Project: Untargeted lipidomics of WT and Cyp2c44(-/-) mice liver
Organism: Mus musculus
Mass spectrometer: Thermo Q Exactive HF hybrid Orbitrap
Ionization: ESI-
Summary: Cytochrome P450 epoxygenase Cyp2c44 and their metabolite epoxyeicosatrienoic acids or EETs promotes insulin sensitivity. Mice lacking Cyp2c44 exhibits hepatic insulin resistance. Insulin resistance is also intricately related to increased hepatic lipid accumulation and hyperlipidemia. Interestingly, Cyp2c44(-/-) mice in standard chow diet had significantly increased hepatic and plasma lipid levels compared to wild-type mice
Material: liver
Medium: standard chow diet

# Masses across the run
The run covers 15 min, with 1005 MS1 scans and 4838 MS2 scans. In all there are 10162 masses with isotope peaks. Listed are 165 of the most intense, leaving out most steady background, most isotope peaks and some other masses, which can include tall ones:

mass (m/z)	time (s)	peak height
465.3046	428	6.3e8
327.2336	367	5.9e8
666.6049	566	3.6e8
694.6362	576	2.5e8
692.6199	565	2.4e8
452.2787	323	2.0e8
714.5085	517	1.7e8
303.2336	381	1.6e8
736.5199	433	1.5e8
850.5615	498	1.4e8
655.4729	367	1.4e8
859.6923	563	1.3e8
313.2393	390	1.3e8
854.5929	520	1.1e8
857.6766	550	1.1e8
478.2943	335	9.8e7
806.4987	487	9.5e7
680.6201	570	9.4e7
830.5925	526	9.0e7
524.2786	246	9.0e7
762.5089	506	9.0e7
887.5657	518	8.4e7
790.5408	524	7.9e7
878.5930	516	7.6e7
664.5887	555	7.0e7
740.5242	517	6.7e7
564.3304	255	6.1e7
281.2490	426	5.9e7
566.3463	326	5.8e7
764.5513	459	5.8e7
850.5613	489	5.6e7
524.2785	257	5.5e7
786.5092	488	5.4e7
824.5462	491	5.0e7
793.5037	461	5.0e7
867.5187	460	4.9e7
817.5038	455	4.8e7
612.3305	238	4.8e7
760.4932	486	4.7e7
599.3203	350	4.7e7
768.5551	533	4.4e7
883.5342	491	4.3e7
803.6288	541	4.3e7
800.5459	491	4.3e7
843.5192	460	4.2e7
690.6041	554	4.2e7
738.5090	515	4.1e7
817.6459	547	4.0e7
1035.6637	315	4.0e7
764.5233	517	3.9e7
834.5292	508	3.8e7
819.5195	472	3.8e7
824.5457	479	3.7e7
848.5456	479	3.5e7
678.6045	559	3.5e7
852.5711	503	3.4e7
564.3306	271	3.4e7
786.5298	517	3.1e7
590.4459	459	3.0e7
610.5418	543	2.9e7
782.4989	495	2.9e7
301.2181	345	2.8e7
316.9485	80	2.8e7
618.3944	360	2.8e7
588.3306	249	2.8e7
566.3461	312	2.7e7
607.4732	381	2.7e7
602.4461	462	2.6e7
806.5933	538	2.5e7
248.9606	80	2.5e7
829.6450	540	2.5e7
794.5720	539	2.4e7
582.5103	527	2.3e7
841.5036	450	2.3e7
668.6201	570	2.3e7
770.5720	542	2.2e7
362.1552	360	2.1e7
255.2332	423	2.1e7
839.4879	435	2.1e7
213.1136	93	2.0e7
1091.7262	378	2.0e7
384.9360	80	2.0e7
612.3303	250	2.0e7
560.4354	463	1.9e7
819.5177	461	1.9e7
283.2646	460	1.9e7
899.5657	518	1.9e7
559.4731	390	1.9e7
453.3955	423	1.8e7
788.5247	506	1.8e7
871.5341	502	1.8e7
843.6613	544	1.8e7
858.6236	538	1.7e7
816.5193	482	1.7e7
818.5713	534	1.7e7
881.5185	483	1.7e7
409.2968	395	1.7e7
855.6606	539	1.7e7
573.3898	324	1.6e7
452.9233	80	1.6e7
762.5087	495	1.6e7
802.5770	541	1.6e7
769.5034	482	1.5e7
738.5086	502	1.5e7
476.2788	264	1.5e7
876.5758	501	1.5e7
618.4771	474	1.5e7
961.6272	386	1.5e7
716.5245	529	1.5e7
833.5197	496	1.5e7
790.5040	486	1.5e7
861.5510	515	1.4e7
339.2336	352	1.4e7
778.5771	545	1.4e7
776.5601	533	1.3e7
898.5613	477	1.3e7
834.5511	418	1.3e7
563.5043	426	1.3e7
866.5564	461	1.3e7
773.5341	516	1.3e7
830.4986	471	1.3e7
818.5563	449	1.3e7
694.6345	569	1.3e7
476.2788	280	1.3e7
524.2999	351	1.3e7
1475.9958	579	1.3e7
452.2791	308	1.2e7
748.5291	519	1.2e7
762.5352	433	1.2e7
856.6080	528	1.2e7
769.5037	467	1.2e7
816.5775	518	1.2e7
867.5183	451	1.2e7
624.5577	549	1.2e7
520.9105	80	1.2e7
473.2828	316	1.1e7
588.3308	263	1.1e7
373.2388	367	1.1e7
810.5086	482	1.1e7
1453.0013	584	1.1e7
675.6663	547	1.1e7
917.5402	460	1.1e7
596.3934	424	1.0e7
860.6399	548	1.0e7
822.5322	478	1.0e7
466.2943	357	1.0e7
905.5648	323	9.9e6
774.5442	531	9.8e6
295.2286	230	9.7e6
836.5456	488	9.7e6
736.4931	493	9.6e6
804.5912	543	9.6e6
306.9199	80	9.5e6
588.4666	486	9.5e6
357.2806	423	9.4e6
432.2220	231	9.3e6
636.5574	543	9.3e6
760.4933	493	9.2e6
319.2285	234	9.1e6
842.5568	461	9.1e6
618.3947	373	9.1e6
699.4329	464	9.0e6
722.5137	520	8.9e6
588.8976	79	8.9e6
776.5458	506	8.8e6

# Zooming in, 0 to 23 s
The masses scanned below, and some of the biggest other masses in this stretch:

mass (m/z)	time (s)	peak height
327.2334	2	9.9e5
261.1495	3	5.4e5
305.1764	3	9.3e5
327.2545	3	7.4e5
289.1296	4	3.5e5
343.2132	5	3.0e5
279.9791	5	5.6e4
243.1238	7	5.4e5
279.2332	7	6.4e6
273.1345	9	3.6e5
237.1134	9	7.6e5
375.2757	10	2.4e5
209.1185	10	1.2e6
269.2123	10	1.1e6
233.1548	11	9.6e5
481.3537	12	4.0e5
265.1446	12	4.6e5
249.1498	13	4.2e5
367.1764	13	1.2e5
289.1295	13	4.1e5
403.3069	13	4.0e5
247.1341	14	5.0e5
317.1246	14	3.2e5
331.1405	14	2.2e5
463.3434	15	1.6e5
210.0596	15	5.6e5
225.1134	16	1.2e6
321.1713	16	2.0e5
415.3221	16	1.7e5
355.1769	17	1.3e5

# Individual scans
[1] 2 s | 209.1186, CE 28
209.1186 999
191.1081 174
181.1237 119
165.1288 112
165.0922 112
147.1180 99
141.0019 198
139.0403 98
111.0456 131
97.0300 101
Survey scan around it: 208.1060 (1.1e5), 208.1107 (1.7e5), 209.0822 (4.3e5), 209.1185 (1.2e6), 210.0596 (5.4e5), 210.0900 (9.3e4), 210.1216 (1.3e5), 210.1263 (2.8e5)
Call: Ion formula C12H17O3-; adduct and structure open. Estimated probability 0.99.
Peaks:
  m/z 97.0300 C5H5O2-
  m/z 111.0456 C6H7O2- (loss of C6H10O)
  m/z 139.0403 C7H7O3- (loss of C5H10)
  m/z 147.1180 C11H15- (loss of CH2O3)
  m/z 165.0922 C10H13O2- (loss of C2H4O)
  m/z 165.1288 C11H17O- (loss of CO2)
  m/z 181.1237 C11H17O2- (loss of CO)
  m/z 191.1081 C12H15O2- (loss of H2O)
  m/z 209.1186 precursor

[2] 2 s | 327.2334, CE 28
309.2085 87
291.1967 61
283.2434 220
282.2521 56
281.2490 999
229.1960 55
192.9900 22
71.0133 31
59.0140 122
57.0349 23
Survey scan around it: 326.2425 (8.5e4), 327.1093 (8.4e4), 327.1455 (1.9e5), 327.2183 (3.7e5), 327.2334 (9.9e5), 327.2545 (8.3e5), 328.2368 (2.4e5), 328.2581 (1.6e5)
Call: Ion formula C22H31O2-; adduct and structure open. Much of the strong signal is not assigned to this ion. The spectrum may be mixed.

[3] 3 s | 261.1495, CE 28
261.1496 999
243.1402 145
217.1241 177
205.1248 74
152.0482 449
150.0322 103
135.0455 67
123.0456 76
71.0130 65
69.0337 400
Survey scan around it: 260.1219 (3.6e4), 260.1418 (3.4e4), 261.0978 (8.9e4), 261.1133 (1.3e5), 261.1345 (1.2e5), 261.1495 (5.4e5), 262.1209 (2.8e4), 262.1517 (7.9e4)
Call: Best ion formula, uncertain: C16H21O3-. This ion alone may not settle the call. Estimated probability 0.82.
Peaks:
  m/z 69.0337 C4H5O-
  m/z 71.0130 C3H3O2-
  m/z 123.0456 C7H7O2-
  m/z 135.0455 C8H7O2-
  m/z 150.0322 C8H6O3-•
  m/z 152.0482 C8H8O3-•
  m/z 217.1241 C14H17O2- (loss of C2H4O)
  m/z 243.1402 C16H19O2- (loss of H2O)
  m/z 261.1496 precursor

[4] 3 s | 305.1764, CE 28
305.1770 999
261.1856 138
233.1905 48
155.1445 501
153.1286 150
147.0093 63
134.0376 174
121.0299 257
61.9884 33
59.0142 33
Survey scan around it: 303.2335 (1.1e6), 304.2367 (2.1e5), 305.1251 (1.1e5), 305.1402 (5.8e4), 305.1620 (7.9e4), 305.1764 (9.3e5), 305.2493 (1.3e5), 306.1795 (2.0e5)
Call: [M-H]- of C18H26O4; probably Decyl hydrogen phthalate, CCCCCCCCCCOC(=O)c1ccccc1C(=O)O or a near isomer. Estimated probability 0.82. Likely class: Benzene and substituted derivatives.
Possible structures for C18H26O4 [M-H]- (probability):
  0.07 Monoisodecyl phthalate, CC(C)CCCCCCCOC(=O)c1ccccc1C(=O)O
  0.07 Decyl hydrogen phthalate, CCCCCCCCCCOC(=O)c1ccccc1C(=O)O
  0.86 none of these
Peaks:
  m/z 59.0142 C2H3O2-
  m/z 121.0299 C7H5O2-
  m/z 134.0376 C8H6O2-•
  m/z 153.1286 C10H17O-
  m/z 155.1445 C10H19O-
  m/z 233.1905 C16H25O- (loss of C2O3)
  m/z 261.1856 C17H25O2- (loss of CO2)
  m/z 305.1770 precursor

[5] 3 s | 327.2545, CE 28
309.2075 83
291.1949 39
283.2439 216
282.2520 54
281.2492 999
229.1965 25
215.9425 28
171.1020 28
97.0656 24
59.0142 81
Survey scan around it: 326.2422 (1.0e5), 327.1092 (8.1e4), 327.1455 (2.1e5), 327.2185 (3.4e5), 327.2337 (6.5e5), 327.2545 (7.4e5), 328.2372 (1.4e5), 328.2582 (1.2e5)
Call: Ion formula C19H35O4-; adduct and structure open. Estimated probability 1.00. Likely class: Fatty Acyls.
Peaks:
  m/z 59.0142 C2H3O2-
  m/z 281.2492 C18H33O2- (loss of CH2O2)

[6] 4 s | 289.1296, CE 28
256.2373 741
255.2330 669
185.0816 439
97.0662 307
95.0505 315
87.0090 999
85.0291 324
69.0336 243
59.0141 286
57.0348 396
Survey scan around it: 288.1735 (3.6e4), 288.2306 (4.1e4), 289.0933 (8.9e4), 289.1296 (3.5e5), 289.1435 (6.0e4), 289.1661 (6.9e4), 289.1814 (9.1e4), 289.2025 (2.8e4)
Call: Best ion formula, uncertain: C13H21O7-. Estimated probability 0.51. The spectrum may be mixed.
Peaks:
  m/z 57.0348 C3H5O-
  m/z 59.0141 C2H3O2-
  m/z 85.0291 C4H5O2-
  m/z 87.0090 C3H3O3-
  m/z 95.0505 C6H7O-
  m/z 97.0662 C6H9O-
  m/z 185.0816 C9H13O4-

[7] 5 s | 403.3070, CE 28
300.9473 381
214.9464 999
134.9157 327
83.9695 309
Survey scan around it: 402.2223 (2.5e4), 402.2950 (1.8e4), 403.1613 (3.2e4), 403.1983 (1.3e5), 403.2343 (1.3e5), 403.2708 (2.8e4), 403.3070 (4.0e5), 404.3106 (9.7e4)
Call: Best ion formula, uncertain: C22H43O6-. Much of the strong signal is not assigned to this ion.

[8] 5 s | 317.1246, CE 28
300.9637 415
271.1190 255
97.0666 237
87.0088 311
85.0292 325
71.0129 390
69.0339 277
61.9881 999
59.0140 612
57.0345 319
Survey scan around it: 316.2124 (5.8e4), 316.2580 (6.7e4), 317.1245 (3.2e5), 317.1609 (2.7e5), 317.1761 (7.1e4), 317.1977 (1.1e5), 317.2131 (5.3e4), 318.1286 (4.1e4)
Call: Best ion formula, uncertain: C14H21O8-. Estimated probability 0.54. The spectrum may be mixed.
Peaks:
  m/z 57.0345 C3H5O-
  m/z 59.0140 C2H3O2-
  m/z 69.0339 C4H5O-
  m/z 85.0292 C4H5O2-
  m/z 87.0088 C3H3O3-
  m/z 97.0666 C6H9O-
  m/z 271.1190 C13H19O6- (loss of CH2O2)

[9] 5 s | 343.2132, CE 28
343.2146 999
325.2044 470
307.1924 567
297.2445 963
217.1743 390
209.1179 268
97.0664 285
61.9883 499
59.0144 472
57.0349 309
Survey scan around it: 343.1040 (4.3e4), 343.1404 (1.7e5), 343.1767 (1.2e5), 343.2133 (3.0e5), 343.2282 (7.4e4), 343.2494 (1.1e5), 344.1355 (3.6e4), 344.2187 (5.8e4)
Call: Best ion formula, uncertain: C18H31O6-. Estimated probability 0.58. The spectrum may be mixed.
Peaks:
  m/z 57.0349 C3H5O-
  m/z 59.0144 C2H3O2-
  m/z 97.0664 C6H9O-
  m/z 209.1179 C12H17O3-
  m/z 307.1924 C18H27O4- (loss of 2 H2O)
  m/z 343.2146 precursor

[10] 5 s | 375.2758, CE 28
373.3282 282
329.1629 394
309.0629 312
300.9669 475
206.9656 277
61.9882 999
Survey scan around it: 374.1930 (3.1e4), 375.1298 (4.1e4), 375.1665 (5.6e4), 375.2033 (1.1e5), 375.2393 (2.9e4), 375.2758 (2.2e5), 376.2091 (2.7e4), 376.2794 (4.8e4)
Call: Best ion formula, uncertain: C20H39O6-. Much of the strong signal is not assigned to this ion. The spectrum may be mixed.

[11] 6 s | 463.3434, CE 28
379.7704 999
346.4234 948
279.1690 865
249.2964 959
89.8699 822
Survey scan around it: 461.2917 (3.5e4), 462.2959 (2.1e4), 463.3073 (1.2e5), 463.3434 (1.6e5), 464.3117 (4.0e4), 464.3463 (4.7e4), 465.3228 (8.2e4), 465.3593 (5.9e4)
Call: Best ion formula, uncertain: C28H47O5-.

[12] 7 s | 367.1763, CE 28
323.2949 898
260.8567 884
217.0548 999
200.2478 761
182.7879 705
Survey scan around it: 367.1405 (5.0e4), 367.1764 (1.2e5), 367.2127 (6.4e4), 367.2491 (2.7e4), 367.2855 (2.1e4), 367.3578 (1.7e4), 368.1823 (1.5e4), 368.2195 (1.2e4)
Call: Best ion formula, uncertain: C19H27O7-. Much of the strong signal is not assigned to this ion. The spectrum may be mixed.

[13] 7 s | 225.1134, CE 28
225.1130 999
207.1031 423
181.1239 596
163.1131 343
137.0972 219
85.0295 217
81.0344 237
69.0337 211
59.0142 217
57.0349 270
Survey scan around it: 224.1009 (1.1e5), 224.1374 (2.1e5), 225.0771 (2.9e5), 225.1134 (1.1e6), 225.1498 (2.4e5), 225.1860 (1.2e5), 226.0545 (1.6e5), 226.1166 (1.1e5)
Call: Ion formula C12H17O4-; adduct and structure open. Estimated probability 1.00.
Peaks:
  m/z 57.0349 C3H5O-
  m/z 59.0142 C2H3O2-
  m/z 69.0337 C4H5O-
  m/z 81.0344 C5H5O-
  m/z 85.0295 C4H5O2-
  m/z 137.0972 C9H13O- (loss of C3H4O3)
  m/z 163.1131 C11H15O- (loss of CH2O3)
  m/z 181.1239 C11H17O2- (loss of CO2)
  m/z 207.1031 C12H15O3- (loss of H2O)
  m/z 225.1130 precursor

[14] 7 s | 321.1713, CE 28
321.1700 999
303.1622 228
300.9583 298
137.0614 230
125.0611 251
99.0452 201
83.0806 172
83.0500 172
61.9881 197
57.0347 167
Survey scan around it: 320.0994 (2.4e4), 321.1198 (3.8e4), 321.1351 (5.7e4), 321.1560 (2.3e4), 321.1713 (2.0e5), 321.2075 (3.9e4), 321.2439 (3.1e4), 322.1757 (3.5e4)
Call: Best ion formula, uncertain: C18H25O5-. Estimated probability 0.85. The spectrum may be mixed.
Peaks:
  m/z 57.0347 C3H5O-
  m/z 83.0500 C5H7O-
  m/z 99.0452 C5H7O2-
  m/z 125.0611 C7H9O2-
  m/z 137.0614 C8H9O2-
  m/z 321.1700 precursor

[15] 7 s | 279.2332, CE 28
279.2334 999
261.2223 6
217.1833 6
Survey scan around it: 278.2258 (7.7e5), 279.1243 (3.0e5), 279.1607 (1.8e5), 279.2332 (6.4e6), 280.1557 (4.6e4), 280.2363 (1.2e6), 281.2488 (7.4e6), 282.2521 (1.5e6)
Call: Ion formula C18H31O2-; adduct and structure open. This ion alone may not settle the call.

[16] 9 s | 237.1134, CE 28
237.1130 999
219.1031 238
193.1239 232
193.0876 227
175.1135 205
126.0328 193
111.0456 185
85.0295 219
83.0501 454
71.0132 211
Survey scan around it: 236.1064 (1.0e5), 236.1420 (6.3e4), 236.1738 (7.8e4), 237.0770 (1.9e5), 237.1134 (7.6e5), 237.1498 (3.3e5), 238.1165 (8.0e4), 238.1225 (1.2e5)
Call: Ion formula C13H17O4-; adduct and structure open. Estimated probability 0.99.
Peaks:
  m/z 71.0132 C3H3O2-
  m/z 83.0501 C5H7O-
  m/z 85.0295 C4H5O2-
  m/z 111.0456 C6H7O2-
  m/z 126.0328 C6H6O3-•
  m/z 175.1135 C12H15O- (loss of CH2O3)
  m/z 193.0876 C11H13O3- (loss of C2H4O)
  m/z 193.1239 C12H17O2- (loss of CO2)
  m/z 219.1031 C13H15O3- (loss of H2O)
  m/z 237.1130 precursor

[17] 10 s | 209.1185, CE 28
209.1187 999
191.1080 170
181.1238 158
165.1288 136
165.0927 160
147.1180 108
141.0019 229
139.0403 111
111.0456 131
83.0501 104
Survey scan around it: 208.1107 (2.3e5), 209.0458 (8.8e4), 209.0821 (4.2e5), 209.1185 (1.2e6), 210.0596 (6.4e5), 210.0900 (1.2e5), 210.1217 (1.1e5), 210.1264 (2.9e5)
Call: Ion formula C12H17O3-; adduct and structure open. Estimated probability 0.99.
Peaks:
  m/z 83.0501 C5H7O-
  m/z 111.0456 C6H7O2- (loss of C6H10O)
  m/z 139.0403 C7H7O3- (loss of C5H10)
  m/z 147.1180 C11H15- (loss of CH2O3)
  m/z 165.0927 C10H13O2- (loss of C2H4O)
  m/z 165.1288 C11H17O- (loss of CO2)
  m/z 181.1238 C11H17O2- (loss of CO)
  m/z 191.1080 C12H15O2- (loss of H2O)
  m/z 209.1187 precursor

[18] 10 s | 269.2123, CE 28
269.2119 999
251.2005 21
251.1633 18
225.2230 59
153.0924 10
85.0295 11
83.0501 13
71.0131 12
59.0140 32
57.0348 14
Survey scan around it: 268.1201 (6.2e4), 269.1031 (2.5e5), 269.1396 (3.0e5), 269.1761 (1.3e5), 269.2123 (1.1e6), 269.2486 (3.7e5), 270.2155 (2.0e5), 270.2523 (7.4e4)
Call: Ion C16H29O3-, likely [M-H]- of C16H30O3; structure open. Estimated probability 0.90.
Peaks:
  m/z 57.0348 C3H5O-
  m/z 59.0140 C2H3O2-
  m/z 71.0131 C3H3O2-
  m/z 83.0501 C5H7O-
  m/z 85.0295 C4H5O2-
  m/z 153.0924 C9H13O2-
  m/z 225.2230 C15H29O- (loss of CO2)
  m/z 269.2119 precursor

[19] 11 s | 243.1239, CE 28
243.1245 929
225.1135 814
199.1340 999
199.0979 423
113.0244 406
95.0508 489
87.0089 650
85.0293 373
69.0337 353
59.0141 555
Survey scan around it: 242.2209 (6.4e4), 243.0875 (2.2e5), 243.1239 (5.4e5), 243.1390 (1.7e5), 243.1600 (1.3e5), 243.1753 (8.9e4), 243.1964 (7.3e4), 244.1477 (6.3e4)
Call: Ion formula C12H19O5-; adduct and structure open. Estimated probability 0.99.
Peaks:
  m/z 59.0141 C2H3O2-
  m/z 69.0337 C4H5O-
  m/z 85.0293 C4H5O2-
  m/z 87.0089 C3H3O3-
  m/z 95.0508 C6H7O-
  m/z 113.0244 C5H5O3-
  m/z 199.0979 C10H15O4- (loss of C2H4O)
  m/z 199.1340 C11H19O3- (loss of CO2)
  m/z 225.1135 C12H17O4- (loss of H2O)
  m/z 243.1245 precursor

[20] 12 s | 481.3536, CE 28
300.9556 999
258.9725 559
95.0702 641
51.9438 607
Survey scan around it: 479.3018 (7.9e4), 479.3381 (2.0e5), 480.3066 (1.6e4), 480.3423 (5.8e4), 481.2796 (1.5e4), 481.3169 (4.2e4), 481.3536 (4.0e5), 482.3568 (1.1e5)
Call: Best ion formula, uncertain: C28H49O6-. This ion alone may not settle the call. Much of the strong signal is not assigned to this ion.

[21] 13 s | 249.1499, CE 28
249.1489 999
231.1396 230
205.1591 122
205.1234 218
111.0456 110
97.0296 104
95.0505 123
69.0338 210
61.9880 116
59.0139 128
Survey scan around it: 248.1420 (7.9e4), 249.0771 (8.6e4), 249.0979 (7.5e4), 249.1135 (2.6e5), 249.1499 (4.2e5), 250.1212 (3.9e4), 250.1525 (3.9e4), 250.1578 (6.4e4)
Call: Ion formula C15H21O3-; adduct and structure open. Estimated probability 0.98.
Peaks:
  m/z 59.0139 C2H3O2-
  m/z 69.0338 C4H5O-
  m/z 95.0505 C6H7O-
  m/z 97.0296 C5H5O2-
  m/z 111.0456 C6H7O2-
  m/z 205.1234 C13H17O2- (loss of C2H4O)
  m/z 205.1591 C14H21O- (loss of CO2)
  m/z 231.1396 C15H19O2- (loss of H2O)
  m/z 249.1489 precursor

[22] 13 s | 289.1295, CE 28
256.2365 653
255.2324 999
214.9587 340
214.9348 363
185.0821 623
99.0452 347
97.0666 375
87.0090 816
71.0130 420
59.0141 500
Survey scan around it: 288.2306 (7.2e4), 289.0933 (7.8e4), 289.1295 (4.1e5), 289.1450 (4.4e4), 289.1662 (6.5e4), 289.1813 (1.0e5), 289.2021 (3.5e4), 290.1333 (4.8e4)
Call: Best ion formula, uncertain: C13H21O7-. Estimated probability 0.51.
Peaks:
  m/z 59.0141 C2H3O2-
  m/z 71.0130 C3H3O2-
  m/z 87.0090 C3H3O3-
  m/z 97.0666 C6H9O-
  m/z 99.0452 C5H7O2-
  m/z 185.0821 C9H13O4-

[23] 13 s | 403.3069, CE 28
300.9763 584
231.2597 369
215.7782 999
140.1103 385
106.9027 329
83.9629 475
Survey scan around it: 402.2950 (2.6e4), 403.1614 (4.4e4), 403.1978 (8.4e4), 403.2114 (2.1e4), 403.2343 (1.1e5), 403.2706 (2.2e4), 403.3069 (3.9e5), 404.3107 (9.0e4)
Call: Best ion formula, uncertain: C22H43O6-. This scan alone may not settle the call. Much of the strong signal is not assigned to this ion.

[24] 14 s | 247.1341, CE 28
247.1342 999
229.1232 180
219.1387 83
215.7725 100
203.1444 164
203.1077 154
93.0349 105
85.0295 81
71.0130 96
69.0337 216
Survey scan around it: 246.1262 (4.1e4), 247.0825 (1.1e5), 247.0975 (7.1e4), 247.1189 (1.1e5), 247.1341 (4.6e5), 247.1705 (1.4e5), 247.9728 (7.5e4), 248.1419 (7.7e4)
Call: Ion formula C15H19O3-; adduct and structure open. Estimated probability 0.98.
Peaks:
  m/z 69.0337 C4H5O-
  m/z 71.0130 C3H3O2-
  m/z 85.0295 C4H5O2-
  m/z 93.0349 C6H5O-
  m/z 203.1077 C13H15O2- (loss of C2H4O)
  m/z 203.1444 C14H19O- (loss of CO2)
  m/z 219.1387 C14H19O2- (loss of CO)
  m/z 229.1232 C15H17O2- (loss of H2O)
  m/z 247.1342 precursor

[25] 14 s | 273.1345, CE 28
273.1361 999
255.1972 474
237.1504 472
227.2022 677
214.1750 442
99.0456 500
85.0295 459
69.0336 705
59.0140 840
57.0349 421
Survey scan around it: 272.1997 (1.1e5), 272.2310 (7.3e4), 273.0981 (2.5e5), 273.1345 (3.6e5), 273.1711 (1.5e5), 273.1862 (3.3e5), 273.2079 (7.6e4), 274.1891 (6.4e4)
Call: Best ion formula, uncertain: C13H21O6-. Estimated probability 0.78. The spectrum may be mixed.
Peaks:
  m/z 57.0349 C3H5O-
  m/z 59.0140 C2H3O2-
  m/z 85.0295 C4H5O2-
  m/z 99.0456 C5H7O2-
  m/z 273.1361 precursor

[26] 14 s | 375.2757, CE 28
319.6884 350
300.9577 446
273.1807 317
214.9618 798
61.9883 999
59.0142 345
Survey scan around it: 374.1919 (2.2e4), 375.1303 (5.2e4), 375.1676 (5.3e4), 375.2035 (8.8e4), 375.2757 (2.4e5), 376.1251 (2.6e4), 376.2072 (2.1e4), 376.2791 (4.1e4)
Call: Best ion formula, uncertain: C20H39O6-. Much of the strong signal is not assigned to this ion.

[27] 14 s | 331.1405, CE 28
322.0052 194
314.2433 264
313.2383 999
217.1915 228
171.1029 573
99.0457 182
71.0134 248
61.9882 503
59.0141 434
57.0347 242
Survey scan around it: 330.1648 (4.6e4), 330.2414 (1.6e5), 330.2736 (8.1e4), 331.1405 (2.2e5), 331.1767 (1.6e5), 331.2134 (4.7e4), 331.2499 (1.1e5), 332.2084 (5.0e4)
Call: Low-mass fragments fit 171.1029 C9H15O3-, 99.0457 C5H7O2-, 71.0134 C3H3O2-, 59.0141 C2H3O2-, 57.0347 C3H5O-. The spectrum may be mixed.

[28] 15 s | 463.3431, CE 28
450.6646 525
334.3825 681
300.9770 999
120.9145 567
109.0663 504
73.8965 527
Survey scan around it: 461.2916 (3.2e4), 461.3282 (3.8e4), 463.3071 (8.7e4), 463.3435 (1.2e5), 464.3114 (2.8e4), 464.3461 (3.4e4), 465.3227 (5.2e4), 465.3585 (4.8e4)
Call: Best ion formula, uncertain: C28H47O5-. This scan alone may not settle the call.

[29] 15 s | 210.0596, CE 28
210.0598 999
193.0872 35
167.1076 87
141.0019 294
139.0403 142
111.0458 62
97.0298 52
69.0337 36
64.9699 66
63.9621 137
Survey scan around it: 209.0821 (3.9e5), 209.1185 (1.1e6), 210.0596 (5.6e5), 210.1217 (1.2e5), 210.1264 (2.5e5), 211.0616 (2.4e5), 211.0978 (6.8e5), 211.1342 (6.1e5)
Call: Low-mass fragments fit 111.0458 C6H7O2-, 97.0298 C5H5O2-. The spectrum may be mixed.

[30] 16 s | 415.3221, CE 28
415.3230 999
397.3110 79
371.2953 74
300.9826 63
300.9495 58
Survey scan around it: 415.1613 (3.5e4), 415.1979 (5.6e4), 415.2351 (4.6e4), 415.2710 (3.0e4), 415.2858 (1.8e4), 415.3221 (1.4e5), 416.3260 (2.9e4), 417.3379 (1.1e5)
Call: Ion C27H43O3-, likely [M-H]- of C27H44O3; structure open. Estimated probability 0.78. Likely class: Steroids and steroid derivatives. The spectrum may be mixed.
Possible structures for C27H44O3 [M-H]- (probability):
  0.37 Calcitriol, C=C1C(=CC=C2CCCC3(C)C2CCC3C(C)CCCC(C)(C)O)CC(O)CC1O
  0.11 Secalciferol, C=C1CCC(O)CC1=CC=C1CCCC2(C)C1CCC2C(C)CCC(O)C(C)(C)O
  0.05 C=C1CC(O)(O)C(O)CC1=CC=C1CCCC2(C)C1CCC2C(C)CCCC(C)C
  0.03 C=C1C(=CC=C2CCCC3(C)C2CCC3C(C)CCCC(C)C)CC(O)(O)CC1O
  0.44 none of these
Peaks:
  m/z 371.2953 C25H39O2- (loss of C2H4O)
  m/z 397.3110 C27H41O2- (loss of H2O)
  m/z 415.3230 precursor

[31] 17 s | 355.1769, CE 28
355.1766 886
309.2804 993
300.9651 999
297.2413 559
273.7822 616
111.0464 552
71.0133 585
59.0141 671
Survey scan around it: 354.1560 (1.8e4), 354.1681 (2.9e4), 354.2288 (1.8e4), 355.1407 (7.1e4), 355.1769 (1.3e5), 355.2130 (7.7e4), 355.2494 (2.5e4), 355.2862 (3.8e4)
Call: Best ion formula, uncertain: C18H27O7-. This ion alone may not settle the call. The spectrum may be mixed.

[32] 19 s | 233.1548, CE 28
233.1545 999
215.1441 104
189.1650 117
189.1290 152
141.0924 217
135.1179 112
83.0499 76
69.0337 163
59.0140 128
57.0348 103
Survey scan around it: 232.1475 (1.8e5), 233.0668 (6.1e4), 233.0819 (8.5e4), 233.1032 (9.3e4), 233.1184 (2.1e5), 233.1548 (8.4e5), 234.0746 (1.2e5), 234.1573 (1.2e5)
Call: Ion formula C15H21O2-; adduct and structure open. Estimated probability 0.99.
Peaks:
  m/z 57.0348 C3H5O-
  m/z 59.0140 C2H3O2-
  m/z 69.0337 C4H5O-
  m/z 83.0499 C5H7O-
  m/z 135.1179 C10H15- (loss of C5H6O2)
  m/z 141.0924 C8H13O2- (loss of C7H8)
  m/z 189.1290 C13H17O- (loss of C2H4O)
  m/z 189.1650 C14H21- (loss of CO2)
  m/z 215.1441 C15H19O- (loss of H2O)
  m/z 233.1545 precursor

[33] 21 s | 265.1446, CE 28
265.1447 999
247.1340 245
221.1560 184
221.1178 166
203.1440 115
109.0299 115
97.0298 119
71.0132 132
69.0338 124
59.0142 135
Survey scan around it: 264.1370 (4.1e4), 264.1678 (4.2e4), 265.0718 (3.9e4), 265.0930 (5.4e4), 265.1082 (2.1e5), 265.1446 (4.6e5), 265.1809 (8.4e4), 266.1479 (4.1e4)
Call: Ion formula C15H21O4-; adduct and structure open. Estimated probability 0.93.
Peaks:
  m/z 59.0142 C2H3O2-
  m/z 69.0338 C4H5O-
  m/z 71.0132 C3H3O2-
  m/z 97.0298 C5H5O2-
  m/z 109.0299 C6H5O2-
  m/z 203.1440 C14H19O- (loss of CH2O3)
  m/z 221.1178 C13H17O3- (loss of C2H4O)
  m/z 221.1560 C14H21O2- (loss of CO2)
  m/z 247.1340 C15H19O3- (loss of H2O)
  m/z 265.1447 precursor

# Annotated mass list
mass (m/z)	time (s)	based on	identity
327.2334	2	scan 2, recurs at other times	probably C22H31O2- (the spectrum may be mixed) (perhaps background, or a peak's tail)
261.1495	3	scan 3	tentatively C16H21O3-
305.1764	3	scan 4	likely Decyl hydrogen phthalate or an isomer, C18H26O4 [M-H]-, usually a lab contaminant
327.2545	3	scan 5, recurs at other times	C19H35O4- (perhaps background, or a peak's tail)
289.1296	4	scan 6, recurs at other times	tentatively C13H21O7- (the spectrum may be mixed) (perhaps background, or a peak's tail)
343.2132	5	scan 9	tentatively C18H31O6- (the spectrum may be mixed)
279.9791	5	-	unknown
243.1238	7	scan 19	C12H19O5-
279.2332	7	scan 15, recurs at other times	probably C18H31O2- (perhaps background, or a peak's tail)
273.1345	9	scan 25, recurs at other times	tentatively C13H21O6- (the spectrum may be mixed) (perhaps background, or a peak's tail)
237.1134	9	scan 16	C13H17O4-
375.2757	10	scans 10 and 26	tentatively C20H39O6- (the spectrum may be mixed)
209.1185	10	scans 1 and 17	C12H17O3-
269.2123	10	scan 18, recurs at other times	probably C16H30O3 [M-H]- (perhaps background, or a peak's tail)
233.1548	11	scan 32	C15H21O2-
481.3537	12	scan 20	tentatively C28H49O6- (the spectrum may be mixed)
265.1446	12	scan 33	C15H21O4-
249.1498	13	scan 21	C15H21O3-
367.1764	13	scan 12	tentatively C19H27O7- (the spectrum may be mixed)
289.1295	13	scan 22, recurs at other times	tentatively C13H21O7- (perhaps background, or a peak's tail)
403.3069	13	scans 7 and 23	tentatively C22H43O6- (the spectrum may be mixed)
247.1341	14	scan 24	C15H19O3-
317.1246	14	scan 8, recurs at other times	tentatively C14H21O8- (the spectrum may be mixed) (perhaps background, or a peak's tail)
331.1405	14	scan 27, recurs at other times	unknown (perhaps background, or a peak's tail)
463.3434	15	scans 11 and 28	tentatively C28H47O5-
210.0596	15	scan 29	unknown
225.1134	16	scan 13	C12H17O4-
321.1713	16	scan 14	tentatively C18H25O5- (the spectrum may be mixed)
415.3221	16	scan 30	probably C27H44O3 [M-H]- (the spectrum may be mixed)
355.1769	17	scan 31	tentatively C18H27O7- (the spectrum may be mixed)